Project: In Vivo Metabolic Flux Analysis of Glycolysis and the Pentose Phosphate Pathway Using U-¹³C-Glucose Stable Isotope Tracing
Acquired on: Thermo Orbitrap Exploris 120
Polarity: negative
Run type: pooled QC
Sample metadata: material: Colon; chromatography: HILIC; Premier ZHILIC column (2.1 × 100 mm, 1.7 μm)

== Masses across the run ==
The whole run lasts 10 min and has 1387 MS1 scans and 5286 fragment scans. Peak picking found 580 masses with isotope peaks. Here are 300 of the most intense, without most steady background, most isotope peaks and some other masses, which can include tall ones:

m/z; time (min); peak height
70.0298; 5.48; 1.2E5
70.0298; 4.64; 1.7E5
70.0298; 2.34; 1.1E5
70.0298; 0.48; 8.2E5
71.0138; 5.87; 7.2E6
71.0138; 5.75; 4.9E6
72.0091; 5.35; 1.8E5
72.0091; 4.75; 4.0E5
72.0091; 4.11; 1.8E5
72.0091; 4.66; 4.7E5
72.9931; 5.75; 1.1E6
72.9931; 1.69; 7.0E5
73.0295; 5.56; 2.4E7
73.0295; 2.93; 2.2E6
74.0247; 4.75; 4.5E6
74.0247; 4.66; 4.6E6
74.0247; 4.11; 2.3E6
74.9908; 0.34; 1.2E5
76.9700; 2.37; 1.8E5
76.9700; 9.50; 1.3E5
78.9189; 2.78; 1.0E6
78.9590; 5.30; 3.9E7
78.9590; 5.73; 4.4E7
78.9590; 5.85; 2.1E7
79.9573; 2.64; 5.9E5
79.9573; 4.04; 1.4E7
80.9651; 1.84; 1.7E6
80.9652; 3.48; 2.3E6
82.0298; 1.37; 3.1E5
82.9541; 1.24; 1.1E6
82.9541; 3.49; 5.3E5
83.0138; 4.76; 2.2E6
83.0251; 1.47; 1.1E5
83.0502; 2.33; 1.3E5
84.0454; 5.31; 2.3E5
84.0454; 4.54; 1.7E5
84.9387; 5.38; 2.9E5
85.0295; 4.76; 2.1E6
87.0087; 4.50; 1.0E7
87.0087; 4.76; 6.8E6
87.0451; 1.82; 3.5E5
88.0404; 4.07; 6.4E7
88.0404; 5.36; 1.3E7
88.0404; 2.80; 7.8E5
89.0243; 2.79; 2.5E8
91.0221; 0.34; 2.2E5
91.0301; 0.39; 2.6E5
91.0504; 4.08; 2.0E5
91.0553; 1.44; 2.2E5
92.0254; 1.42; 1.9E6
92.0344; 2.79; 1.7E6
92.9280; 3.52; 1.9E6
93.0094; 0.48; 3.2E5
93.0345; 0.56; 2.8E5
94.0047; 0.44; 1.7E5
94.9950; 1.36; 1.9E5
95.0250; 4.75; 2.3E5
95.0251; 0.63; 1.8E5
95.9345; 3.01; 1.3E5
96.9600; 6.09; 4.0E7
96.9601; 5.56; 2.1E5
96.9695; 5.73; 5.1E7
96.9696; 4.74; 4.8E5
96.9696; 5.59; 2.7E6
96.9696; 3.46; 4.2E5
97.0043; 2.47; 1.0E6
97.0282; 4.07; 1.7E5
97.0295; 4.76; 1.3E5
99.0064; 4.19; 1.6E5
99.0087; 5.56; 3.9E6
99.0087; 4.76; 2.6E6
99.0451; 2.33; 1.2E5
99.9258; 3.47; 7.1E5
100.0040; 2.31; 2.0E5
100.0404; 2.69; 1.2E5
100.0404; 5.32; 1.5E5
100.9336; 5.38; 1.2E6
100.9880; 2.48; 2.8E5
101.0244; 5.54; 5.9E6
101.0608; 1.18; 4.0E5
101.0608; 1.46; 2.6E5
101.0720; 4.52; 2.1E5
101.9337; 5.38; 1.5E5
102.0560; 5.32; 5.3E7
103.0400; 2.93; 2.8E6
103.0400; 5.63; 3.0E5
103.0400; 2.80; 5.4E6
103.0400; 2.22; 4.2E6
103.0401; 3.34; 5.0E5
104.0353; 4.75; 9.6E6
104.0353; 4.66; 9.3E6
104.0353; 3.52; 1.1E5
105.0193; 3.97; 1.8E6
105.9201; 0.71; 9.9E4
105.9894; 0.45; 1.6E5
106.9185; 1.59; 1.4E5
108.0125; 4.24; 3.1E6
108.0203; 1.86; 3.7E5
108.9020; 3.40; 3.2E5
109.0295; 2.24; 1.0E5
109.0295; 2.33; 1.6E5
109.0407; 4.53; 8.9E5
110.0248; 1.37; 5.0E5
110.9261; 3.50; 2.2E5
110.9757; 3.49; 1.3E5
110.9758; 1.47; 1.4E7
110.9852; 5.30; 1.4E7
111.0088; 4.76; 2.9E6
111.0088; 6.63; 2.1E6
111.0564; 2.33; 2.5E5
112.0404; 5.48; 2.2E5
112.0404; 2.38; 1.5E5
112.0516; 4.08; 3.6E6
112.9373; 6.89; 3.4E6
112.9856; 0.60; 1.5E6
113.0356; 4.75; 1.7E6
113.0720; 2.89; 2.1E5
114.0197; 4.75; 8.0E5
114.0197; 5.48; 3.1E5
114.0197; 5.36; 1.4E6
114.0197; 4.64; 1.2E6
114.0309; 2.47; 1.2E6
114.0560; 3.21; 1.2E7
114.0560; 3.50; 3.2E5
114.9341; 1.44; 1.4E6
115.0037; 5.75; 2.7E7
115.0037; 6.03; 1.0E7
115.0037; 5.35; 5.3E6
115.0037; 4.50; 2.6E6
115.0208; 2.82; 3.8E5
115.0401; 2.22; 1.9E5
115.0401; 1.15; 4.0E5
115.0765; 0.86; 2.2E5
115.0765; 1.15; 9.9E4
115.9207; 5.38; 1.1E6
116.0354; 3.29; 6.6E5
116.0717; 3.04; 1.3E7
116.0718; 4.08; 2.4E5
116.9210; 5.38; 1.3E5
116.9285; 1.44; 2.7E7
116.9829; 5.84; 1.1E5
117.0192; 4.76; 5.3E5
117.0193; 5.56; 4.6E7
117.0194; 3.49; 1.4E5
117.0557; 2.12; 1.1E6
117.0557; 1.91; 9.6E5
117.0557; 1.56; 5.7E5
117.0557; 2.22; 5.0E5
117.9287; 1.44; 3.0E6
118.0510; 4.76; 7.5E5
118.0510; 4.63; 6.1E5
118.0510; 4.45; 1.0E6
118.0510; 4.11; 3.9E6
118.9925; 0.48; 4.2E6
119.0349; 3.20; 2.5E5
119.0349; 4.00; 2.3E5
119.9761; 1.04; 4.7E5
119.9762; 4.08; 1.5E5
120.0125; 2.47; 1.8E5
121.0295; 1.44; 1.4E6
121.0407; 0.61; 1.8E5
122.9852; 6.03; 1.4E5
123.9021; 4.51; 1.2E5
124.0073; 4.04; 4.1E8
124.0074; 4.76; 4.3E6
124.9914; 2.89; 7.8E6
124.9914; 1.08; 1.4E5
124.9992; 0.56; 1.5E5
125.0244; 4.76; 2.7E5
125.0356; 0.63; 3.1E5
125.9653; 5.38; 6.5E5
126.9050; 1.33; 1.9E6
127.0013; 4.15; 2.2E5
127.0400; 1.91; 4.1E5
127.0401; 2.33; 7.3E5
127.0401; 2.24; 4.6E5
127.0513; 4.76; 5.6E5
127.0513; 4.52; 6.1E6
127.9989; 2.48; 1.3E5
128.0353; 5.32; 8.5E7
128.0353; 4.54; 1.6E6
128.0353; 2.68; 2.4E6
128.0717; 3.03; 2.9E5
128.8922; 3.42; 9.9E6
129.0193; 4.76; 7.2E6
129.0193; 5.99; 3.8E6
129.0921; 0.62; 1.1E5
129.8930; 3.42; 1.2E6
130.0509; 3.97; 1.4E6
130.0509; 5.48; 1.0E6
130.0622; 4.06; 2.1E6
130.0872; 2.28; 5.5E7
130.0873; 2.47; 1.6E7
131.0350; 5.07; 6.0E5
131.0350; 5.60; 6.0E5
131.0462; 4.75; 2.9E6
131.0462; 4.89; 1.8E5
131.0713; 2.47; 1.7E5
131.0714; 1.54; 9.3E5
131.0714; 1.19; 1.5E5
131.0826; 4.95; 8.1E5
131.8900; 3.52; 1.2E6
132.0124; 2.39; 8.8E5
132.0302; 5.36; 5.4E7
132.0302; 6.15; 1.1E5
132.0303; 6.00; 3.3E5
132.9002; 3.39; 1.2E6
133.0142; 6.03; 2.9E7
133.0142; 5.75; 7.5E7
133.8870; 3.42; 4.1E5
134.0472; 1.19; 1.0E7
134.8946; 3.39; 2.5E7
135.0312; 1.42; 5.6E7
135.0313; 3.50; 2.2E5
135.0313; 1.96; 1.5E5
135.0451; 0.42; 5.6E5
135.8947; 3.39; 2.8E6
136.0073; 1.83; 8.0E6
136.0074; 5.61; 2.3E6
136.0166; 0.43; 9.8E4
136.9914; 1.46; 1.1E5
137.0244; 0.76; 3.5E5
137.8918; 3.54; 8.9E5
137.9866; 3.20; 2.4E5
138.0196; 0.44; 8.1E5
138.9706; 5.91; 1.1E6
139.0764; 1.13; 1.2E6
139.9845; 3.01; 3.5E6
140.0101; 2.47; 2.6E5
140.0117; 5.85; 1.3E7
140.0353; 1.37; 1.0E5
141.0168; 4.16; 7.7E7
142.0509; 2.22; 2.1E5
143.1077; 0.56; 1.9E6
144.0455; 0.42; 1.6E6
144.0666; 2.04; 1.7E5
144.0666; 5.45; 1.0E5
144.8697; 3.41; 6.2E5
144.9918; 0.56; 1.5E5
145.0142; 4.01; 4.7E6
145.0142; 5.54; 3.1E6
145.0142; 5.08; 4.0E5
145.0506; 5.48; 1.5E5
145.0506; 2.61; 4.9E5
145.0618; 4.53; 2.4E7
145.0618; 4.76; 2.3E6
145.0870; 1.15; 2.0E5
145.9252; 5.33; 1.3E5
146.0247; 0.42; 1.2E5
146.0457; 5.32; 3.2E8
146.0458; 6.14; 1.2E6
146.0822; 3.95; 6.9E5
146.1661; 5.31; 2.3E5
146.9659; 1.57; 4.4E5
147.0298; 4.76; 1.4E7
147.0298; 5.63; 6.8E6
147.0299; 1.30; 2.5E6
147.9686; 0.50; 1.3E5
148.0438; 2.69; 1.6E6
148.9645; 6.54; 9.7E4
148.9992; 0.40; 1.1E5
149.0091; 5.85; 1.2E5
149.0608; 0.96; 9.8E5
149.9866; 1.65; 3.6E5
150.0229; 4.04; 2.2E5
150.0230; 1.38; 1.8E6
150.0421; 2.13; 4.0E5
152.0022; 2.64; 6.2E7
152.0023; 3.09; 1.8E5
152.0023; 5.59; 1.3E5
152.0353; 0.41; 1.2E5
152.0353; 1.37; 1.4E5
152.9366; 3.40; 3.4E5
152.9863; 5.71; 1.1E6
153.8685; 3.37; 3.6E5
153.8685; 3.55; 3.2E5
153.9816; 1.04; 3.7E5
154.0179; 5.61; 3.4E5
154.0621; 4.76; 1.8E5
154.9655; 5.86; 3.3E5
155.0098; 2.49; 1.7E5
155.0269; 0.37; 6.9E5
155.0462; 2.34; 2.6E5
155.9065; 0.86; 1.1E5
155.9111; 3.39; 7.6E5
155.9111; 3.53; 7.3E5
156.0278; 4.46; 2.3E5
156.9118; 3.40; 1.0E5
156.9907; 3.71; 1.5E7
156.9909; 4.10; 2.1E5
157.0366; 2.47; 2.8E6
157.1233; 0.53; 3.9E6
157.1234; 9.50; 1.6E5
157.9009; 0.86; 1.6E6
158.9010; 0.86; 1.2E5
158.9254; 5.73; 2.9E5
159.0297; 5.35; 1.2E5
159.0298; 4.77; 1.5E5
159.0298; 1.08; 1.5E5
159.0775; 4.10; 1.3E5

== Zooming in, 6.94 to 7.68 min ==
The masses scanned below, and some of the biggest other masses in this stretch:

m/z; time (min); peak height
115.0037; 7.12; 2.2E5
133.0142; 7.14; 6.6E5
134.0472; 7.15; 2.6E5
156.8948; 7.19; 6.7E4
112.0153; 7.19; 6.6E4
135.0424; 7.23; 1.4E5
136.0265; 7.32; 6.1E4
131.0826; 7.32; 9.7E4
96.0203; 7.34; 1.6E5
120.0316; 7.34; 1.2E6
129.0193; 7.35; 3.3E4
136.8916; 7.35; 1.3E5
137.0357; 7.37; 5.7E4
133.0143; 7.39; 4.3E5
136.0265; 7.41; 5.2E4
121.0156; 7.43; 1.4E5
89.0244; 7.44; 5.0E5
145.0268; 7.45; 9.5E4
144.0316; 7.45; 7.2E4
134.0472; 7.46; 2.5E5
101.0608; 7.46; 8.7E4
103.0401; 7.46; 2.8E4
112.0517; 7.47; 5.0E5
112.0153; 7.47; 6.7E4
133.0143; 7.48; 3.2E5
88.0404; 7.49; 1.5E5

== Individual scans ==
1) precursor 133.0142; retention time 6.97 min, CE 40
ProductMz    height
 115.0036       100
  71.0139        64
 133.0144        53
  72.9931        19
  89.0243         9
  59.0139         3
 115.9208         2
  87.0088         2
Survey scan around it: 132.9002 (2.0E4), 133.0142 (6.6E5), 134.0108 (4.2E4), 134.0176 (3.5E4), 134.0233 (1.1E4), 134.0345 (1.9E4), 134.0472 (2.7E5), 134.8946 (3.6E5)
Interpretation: Ion formula C4H5O5-; adduct and structure open. (p = 1.00). Likely class: Hydroxy acids and derivatives.
Fragment ions:
71.0139: C3H3O2- (CH2O3 lost)
72.9931: C2HO3- (C2H4O2 lost)
89.0243: C3H5O3- (CO2 lost)
115.0036: C4H3O4- (H2O lost)
133.0144: precursor

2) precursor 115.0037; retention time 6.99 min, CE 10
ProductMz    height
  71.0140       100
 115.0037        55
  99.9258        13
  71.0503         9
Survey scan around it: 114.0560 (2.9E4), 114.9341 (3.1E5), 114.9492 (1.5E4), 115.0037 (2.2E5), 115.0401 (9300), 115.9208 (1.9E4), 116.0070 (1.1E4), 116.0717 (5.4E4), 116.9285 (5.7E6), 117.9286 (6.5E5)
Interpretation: Likely formula C4H4O4 ([M-H]-, ion C4H3O4-). (p = 0.97).
Possible structures for C4H4O4 [M-H]- (probability):
Fumaric acid, O=C(O)C=CC(=O)O, p=0.16
3-hydroxy-4-oxobut-2-enoic acid, O=CC(O)=CC(=O)O, p=0.07
2-oxooxetane-3-carboxylic acid, O=C(O)C1COC1=O, p=0.03
other, p=0.74
Fragment ions:
71.0140: C3H3O2- (CO2 lost)
115.0037: precursor

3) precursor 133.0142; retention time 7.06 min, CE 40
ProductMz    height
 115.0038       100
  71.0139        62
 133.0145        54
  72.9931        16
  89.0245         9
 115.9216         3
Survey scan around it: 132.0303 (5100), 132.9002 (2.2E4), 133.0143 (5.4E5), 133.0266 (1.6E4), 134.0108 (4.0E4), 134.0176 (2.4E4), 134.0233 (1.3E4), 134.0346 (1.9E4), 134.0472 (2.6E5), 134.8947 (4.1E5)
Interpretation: Ion formula C4H5O5-; adduct and structure open. (p = 1.00).
Fragment ions:
71.0139: C3H3O2- (CH2O3 lost)
72.9931: C2HO3- (C2H4O2 lost)
89.0245: C3H5O3- (CO2 lost)
115.0038: C4H3O4- (H2O lost)
133.0145: precursor

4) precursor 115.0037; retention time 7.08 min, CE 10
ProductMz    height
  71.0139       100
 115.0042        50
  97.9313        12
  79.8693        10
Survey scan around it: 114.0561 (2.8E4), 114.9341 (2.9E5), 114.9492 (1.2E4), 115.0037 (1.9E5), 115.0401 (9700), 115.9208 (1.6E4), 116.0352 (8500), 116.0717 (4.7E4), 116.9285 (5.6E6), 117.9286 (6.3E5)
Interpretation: Likely formula C4H4O4 ([M-H]-, ion C4H3O4-). (p = 0.94).
Possible structures for C4H4O4 [M-H]- (probability):
Fumaric acid, O=C(O)C=CC(=O)O, p=0.32
3-hydroxy-4-oxobut-2-enoic acid, O=CC(O)=CC(=O)O, p=0.04
2-methyl-3-oxooxirane-2-carboxylic acid, CC1(C(=O)O)OC1=O, p=0.04
other, p=0.60
Fragment ions:
71.0139: C3H3O2- (CO2 lost)
115.0042: precursor

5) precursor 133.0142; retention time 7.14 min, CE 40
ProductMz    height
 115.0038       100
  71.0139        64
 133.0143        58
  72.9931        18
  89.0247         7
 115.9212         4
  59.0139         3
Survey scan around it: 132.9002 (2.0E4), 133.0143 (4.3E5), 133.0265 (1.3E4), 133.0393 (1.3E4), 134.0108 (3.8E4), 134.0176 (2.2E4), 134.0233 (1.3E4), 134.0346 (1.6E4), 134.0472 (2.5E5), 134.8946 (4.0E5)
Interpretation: Ion formula C4H5O5-; adduct and structure open. (p = 1.00).
Fragment ions:
71.0139: C3H3O2- (CH2O3 lost)
72.9931: C2HO3- (C2H4O2 lost)
89.0247: C3H5O3- (CO2 lost)
115.0038: C4H3O4- (H2O lost)
133.0143: precursor

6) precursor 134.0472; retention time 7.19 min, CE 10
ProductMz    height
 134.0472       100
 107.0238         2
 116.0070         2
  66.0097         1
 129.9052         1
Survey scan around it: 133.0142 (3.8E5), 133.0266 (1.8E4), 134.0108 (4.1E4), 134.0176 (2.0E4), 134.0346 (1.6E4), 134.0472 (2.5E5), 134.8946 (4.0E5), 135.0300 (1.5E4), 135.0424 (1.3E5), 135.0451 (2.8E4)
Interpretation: Ion formula C5H4N5-; adduct and structure open. (p = 1.00)

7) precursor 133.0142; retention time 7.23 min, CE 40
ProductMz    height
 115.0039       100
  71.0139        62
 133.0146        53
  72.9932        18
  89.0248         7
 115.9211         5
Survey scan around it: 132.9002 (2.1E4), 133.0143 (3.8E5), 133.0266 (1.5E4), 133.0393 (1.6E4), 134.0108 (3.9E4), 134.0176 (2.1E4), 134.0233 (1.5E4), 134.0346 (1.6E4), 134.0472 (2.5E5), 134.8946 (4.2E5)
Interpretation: Ion formula C4H5O5-; adduct and structure open. (p = 1.00).
Fragment ions:
71.0139: C3H3O2- (CH2O3 lost)
72.9932: C2HO3- (C2H4O2 lost)
89.0248: C3H5O3- (CO2 lost)
115.0039: C4H3O4- (H2O lost)
133.0146: precursor

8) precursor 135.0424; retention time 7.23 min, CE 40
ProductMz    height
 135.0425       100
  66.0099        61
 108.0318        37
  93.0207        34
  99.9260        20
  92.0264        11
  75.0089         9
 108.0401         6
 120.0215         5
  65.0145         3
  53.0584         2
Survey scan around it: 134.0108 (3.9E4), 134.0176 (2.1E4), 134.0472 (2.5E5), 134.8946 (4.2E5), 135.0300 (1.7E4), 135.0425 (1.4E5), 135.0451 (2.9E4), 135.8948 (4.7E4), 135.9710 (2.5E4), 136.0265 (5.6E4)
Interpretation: Likely formula C4H4N6 ([M-H]-, ion C4H3N6-). (p = 0.99)

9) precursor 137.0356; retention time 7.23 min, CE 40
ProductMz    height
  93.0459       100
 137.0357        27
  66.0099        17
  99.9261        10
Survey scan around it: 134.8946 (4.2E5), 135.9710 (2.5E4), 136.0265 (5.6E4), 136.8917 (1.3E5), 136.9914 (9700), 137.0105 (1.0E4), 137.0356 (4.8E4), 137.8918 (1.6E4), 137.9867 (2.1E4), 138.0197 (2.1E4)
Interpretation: Ion formula C6H5N2O2-; adduct and structure open. (p = 1.00).
Fragment ions:
93.0459: C5H5N2- (CO2 lost)
137.0357: precursor

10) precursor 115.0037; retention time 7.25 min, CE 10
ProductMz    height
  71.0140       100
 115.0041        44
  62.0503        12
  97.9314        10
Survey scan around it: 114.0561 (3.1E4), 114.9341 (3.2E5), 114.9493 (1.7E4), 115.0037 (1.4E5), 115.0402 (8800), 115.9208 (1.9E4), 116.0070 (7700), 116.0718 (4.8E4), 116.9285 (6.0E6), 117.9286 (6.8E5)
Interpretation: Likely formula C4H4O4 ([M-H]-, ion C4H3O4-). (p = 0.97).
Possible structures for C4H4O4 [M-H]- (probability):
Fumaric acid, O=C(O)C=CC(=O)O, p=0.32
3-hydroxy-4-oxobut-2-enoic acid, O=CC(O)=CC(=O)O, p=0.04
2-methyl-3-oxooxirane-2-carboxylic acid, CC1(C(=O)O)OC1=O, p=0.04
other, p=0.60
Fragment ions:
71.0140: C3H3O2- (CO2 lost)
115.0041: precursor

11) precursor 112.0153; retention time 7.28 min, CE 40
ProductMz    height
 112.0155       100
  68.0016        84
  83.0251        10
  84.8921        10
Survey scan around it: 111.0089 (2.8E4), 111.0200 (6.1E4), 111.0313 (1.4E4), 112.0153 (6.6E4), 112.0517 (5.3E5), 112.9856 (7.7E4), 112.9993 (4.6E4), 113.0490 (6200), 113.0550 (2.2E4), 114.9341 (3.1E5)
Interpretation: Ion formula C3H2N3O2-; adduct and structure open. (p = 0.99).
Fragment ions:
68.0016: C2N2O-•
112.0155: precursor

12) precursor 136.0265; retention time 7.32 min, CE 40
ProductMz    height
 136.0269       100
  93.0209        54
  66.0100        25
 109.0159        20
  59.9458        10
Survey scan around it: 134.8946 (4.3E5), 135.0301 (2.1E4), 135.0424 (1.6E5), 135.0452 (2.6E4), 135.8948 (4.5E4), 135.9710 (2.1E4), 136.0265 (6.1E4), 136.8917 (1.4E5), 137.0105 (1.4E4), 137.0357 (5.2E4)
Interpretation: Ion formula C4H2N5O-; adduct and structure open. (p = 1.00)

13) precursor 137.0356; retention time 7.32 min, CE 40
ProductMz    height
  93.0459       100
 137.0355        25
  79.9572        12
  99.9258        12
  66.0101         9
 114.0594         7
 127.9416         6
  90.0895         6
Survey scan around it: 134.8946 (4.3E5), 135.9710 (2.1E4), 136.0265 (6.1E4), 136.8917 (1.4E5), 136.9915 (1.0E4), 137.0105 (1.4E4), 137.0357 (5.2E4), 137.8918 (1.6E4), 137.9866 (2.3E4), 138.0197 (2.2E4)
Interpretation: Likely formula C6H6N2O2 ([M-H]-, ion C6H5N2O2-). (p = 0.99).
Possible structures for C6H6N2O2 [M-H]- (probability):
Urocanic acid, O=C(O)C=Cc1cnc[nH]1, p=0.15
6-aminonicotinic acid, Nc1ccc(C(=O)O)cn1, p=0.06
2-aminonicotinic acid, Nc1ncccc1C(=O)O, p=0.04
other, p=0.75
Fragment ions:
93.0459: C5H5N2- (CO2 lost)
137.0355: precursor

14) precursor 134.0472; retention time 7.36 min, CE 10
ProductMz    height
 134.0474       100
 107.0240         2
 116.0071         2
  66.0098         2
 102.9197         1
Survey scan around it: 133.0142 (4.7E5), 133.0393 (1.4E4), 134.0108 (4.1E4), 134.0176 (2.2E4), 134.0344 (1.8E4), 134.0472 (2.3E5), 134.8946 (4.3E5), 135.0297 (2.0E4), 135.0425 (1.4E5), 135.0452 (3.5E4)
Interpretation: Ion formula C5H4N5-; adduct and structure open. (p = 1.00)

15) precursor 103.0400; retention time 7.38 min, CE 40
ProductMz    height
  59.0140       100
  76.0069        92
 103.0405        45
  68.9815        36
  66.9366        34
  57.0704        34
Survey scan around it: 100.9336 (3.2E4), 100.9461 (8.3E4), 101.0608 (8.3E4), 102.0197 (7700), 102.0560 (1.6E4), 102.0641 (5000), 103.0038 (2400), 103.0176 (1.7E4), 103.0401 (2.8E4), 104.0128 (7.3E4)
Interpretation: Ion formula C4H7O3-; adduct and structure open.

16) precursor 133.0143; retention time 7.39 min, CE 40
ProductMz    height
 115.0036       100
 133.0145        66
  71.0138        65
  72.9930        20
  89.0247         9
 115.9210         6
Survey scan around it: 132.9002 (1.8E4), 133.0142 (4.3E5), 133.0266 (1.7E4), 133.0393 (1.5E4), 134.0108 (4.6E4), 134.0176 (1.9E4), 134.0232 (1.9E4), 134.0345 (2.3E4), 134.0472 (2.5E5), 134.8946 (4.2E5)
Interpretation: Ion formula C4H5O5-; adduct and structure open. (p = 1.00).
Fragment ions:
71.0138: C3H3O2- (CH2O3 lost)
72.9930: C2HO3- (C2H4O2 lost)
89.0247: C3H5O3- (CO2 lost)
115.0036: C4H3O4- (H2O lost)
133.0145: precursor

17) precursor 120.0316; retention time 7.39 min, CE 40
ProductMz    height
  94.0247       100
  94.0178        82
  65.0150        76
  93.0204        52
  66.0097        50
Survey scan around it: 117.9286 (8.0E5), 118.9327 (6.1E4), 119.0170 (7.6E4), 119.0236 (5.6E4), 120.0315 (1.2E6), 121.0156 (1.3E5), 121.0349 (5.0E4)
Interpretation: Likely formula C4H3N5 ([M-H]-, ion C4H2N5-). Some main peaks are unassigned, so the spectrum may be mixed.

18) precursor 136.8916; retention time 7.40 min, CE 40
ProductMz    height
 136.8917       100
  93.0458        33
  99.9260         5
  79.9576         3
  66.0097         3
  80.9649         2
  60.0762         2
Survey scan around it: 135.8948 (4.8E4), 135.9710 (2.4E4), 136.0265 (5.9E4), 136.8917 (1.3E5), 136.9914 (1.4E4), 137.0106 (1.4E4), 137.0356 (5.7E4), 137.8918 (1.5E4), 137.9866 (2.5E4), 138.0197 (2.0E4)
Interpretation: Likely inorganic or metal-containing ion. A better scan would help confirm this. (p = 0.75)

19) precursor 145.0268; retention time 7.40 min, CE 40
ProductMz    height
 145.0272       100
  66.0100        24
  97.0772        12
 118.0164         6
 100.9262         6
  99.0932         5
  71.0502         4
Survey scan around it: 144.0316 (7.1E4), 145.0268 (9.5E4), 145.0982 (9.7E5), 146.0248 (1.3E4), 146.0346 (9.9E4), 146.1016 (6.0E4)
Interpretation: Ion formula C5HN6-; adduct and structure open. A better scan would help confirm this. The spectrum may be mixed.

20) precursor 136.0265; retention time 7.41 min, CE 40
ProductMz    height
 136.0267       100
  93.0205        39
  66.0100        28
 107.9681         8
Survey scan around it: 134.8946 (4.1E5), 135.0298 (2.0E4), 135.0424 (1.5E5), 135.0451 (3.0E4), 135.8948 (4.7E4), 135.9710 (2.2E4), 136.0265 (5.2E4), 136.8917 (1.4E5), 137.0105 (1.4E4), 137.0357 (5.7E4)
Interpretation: Ion formula C4H2N5O-; adduct and structure open. (p = 0.99)

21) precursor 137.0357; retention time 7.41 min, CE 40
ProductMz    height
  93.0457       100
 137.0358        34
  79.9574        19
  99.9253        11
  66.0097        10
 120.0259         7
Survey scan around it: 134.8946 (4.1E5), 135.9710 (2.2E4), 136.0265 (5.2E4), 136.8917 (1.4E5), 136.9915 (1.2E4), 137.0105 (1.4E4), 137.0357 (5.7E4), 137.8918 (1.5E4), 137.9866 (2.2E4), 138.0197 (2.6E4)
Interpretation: Likely formula C6H6N2O2 ([M-H]-, ion C6H5N2O2-). (p = 0.98).
Possible structures for C6H6N2O2 [M-H]- (probability):
Urocanic acid, O=C(O)C=Cc1cnc[nH]1, p=0.26
6-aminonicotinic acid, Nc1ccc(C(=O)O)cn1, p=0.04
2-aminonicotinic acid, Nc1ncccc1C(=O)O, p=0.03
other, p=0.67
Fragment ions:
93.0457: C5H5N2- (CO2 lost)
137.0358: precursor

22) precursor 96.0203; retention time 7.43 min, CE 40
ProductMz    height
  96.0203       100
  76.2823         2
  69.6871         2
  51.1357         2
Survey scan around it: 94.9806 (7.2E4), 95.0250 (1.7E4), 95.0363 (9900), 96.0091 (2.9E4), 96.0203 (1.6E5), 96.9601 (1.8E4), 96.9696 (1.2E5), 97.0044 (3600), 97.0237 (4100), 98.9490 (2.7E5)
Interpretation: Ion formula C3H2N3O-; adduct and structure open. A better scan would help confirm this.

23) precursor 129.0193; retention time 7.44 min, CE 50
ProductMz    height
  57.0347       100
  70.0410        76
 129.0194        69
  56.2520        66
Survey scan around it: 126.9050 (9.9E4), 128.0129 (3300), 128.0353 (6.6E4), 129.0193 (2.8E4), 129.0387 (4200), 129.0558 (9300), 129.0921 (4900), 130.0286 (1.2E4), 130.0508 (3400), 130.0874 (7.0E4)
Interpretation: Ion formula C5H5O4-; adduct and structure open. A better scan would help confirm this.

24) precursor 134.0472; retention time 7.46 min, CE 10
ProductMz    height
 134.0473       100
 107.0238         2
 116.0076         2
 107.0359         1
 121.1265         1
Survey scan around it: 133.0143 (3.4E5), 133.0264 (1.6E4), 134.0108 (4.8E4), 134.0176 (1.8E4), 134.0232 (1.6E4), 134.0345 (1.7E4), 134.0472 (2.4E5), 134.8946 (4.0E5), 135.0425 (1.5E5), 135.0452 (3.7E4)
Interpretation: Ion formula C5H4N5-; adduct and structure open. (p = 1.00).
Fragment ions:
107.0359: C4H3N4- (HCN lost)
134.0473: precursor

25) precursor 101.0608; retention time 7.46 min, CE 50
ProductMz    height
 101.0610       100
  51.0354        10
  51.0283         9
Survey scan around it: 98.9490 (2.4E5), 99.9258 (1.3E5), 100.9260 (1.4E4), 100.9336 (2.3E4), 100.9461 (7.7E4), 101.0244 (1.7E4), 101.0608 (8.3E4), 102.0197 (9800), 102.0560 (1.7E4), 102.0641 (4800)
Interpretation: Ion formula C5H9O2-; adduct and structure open. A better scan would help confirm this. The spectrum may be mixed.

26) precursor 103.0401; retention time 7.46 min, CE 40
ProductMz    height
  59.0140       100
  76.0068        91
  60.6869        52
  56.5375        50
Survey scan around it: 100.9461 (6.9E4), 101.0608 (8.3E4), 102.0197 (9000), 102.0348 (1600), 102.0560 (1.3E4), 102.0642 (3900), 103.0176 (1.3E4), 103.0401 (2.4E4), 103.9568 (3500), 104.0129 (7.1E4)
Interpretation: Ion formula C4H7O3-; adduct and structure open. A better scan would help confirm this.

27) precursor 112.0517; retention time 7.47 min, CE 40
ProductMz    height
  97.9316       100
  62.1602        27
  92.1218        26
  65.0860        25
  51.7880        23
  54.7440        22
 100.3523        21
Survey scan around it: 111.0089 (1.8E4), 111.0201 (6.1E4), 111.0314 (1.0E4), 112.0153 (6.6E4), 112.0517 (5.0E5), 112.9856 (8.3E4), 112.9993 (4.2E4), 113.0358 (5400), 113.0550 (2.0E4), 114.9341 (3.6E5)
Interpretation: Best ion formula, uncertain: C4H6N3O-. May be an in-source fragment. Some main peaks are unassigned, so the spectrum may be mixed.

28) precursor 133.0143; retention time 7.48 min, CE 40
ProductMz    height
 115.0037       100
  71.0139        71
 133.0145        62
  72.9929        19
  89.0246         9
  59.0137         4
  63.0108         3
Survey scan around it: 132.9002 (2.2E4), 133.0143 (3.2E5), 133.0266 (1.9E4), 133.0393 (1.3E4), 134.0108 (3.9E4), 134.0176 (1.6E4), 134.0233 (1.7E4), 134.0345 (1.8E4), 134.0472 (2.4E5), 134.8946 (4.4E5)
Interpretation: Ion formula C4H5O5-; adduct and structure open. (p = 1.00).
Fragment ions:
59.0137: C2H3O2- (C2H2O3 lost)
71.0139: C3H3O2- (CH2O3 lost)
72.9929: C2HO3- (C2H4O2 lost)
89.0246: C3H5O3- (CO2 lost)
115.0037: C4H3O4- (H2O lost)
133.0145: precursor

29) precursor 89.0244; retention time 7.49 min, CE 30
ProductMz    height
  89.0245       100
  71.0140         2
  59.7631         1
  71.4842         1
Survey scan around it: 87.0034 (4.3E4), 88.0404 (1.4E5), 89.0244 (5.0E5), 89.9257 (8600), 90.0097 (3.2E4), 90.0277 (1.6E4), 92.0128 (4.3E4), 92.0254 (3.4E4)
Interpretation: Ion formula C3H5O3-; adduct and structure open. A better scan would help confirm this.

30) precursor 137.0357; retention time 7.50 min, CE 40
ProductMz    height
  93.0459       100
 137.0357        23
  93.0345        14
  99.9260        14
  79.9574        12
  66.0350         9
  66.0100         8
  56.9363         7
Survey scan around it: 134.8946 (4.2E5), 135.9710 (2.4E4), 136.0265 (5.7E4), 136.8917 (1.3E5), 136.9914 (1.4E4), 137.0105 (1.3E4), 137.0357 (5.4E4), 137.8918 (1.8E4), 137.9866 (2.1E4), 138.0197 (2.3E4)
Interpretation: Likely formula C6H6N2O2 ([M-H]-, ion C6H5N2O2-). (p = 0.96).
Possible structures for C6H6N2O2 [M-H]- (probability):
Urocanic acid, O=C(O)C=Cc1cnc[nH]1, p=0.18
2-aminonicotinic acid, Nc1ncccc1C(=O)O, p=0.08
6-aminonicotinic acid, Nc1ccc(C(=O)O)cn1, p=0.03
other, p=0.71
Fragment ions:
66.0350: C4H4N- (C2HNO2 lost)
93.0459: C5H5N2- (CO2 lost)
137.0357: precursor

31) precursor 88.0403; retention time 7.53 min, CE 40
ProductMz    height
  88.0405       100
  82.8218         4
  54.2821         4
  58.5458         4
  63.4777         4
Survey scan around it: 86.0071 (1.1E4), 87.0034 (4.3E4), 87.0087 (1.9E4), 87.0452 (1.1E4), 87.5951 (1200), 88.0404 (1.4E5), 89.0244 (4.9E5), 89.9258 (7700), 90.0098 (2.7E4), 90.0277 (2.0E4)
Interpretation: Best ion formula, uncertain: C3H6NO2-. A better scan would help confirm this.

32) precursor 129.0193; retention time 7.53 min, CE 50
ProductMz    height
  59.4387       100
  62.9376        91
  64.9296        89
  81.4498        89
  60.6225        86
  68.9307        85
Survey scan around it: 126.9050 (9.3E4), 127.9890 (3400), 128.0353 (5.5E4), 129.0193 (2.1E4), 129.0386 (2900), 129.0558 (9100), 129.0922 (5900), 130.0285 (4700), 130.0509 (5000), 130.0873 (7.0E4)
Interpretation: Best ion formula, uncertain: C5H5O4-. Some main peaks are unassigned, so the spectrum may be mixed.

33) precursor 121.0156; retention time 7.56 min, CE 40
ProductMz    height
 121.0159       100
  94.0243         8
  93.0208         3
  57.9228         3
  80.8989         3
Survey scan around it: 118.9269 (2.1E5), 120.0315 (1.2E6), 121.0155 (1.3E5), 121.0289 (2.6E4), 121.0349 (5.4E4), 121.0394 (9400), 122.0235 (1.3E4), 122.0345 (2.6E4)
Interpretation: Best ion formula, uncertain: C4HN4O-. A better scan would help confirm this.

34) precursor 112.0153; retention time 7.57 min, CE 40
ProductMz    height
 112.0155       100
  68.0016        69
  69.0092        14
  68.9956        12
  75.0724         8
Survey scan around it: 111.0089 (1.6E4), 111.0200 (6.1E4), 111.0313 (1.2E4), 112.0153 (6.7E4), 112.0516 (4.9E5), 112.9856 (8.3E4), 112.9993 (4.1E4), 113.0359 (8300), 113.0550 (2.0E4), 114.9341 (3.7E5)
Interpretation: Likely formula C3H3N3O2 ([M-H]-, ion C3H2N3O2-). (p = 0.99).
Fragment ions:
68.0016: C2N2O-•
69.0092: C2HN2O- (HNCO lost)
112.0155: precursor

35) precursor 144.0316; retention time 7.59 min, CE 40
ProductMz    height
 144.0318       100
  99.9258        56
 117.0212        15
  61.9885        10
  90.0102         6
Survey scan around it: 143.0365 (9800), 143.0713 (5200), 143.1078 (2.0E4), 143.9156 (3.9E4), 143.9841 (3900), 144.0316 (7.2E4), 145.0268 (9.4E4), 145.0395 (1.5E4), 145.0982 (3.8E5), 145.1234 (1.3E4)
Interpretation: Best ion formula, uncertain: C6H2N5-.

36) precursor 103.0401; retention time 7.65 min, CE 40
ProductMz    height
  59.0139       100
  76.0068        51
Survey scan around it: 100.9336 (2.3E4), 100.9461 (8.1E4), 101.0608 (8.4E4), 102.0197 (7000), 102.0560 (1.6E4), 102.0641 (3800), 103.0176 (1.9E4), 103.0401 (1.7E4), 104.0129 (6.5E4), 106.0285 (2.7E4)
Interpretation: Ion formula C4H7O3-; adduct and structure open. A better scan would help confirm this. (p = 0.98) The spectrum may be mixed.
Fragment ions:
59.0139: C2H3O2- (C2H4O lost)

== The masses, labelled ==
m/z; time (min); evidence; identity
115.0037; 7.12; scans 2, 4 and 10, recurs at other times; probably C4H4O4 [M-H]- (perhaps background, or a peak's tail)
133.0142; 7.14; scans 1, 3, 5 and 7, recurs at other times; C4H5O5- (perhaps background, or a peak's tail)
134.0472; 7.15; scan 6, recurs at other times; C5H4N5- (perhaps background, or a peak's tail)
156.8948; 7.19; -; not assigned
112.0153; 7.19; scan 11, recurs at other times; C3H2N3O2- (perhaps background, or a peak's tail)
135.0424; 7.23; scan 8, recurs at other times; probably C4H4N6 [M-H]- (perhaps background, or a peak's tail)
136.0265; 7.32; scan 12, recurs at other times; C4H2N5O- (perhaps background, or a peak's tail)
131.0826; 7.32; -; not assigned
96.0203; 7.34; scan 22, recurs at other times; probably C3H2N3O- (perhaps background, or a peak's tail)
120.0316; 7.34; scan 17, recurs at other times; probably C4H3N5 [M-H]- (the spectrum may be mixed) (perhaps background, or a peak's tail)
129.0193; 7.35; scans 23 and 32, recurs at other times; probably C5H5O4- (perhaps background, or a peak's tail)
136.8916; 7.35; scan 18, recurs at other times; probably an inorganic or metal-containing ion (perhaps background, or a peak's tail)
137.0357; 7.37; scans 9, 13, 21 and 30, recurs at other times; probably C6H6N2O2 [M-H]- (perhaps background, or a peak's tail)
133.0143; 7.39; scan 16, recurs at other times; C4H5O5- (perhaps background, or a peak's tail)
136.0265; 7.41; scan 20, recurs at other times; C4H2N5O- (perhaps background, or a peak's tail)
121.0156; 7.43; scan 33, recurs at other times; tentatively C4HN4O- (perhaps background, or a peak's tail)
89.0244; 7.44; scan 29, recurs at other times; probably C3H5O3- (perhaps background, or a peak's tail)
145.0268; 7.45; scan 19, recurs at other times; probably C5HN6- (the spectrum may be mixed) (perhaps background, or a peak's tail)
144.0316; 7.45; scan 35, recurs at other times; tentatively C6H2N5- (perhaps background, or a peak's tail)
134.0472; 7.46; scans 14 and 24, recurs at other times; C5H4N5- (perhaps background, or a peak's tail)
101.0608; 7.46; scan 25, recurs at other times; probably C5H9O2- (the spectrum may be mixed) (perhaps background, or a peak's tail)
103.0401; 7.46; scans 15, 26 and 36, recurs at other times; probably C4H7O3- (perhaps background, or a peak's tail)
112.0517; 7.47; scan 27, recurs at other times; tentatively C4H6N3O- (the spectrum may be mixed) (perhaps background, or a peak's tail)
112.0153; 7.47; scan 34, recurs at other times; probably C3H3N3O2 [M-H]- (perhaps background, or a peak's tail)
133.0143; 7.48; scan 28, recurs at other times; C4H5O5- (perhaps background, or a peak's tail)
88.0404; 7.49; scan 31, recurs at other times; tentatively C3H6NO2- (perhaps background, or a peak's tail)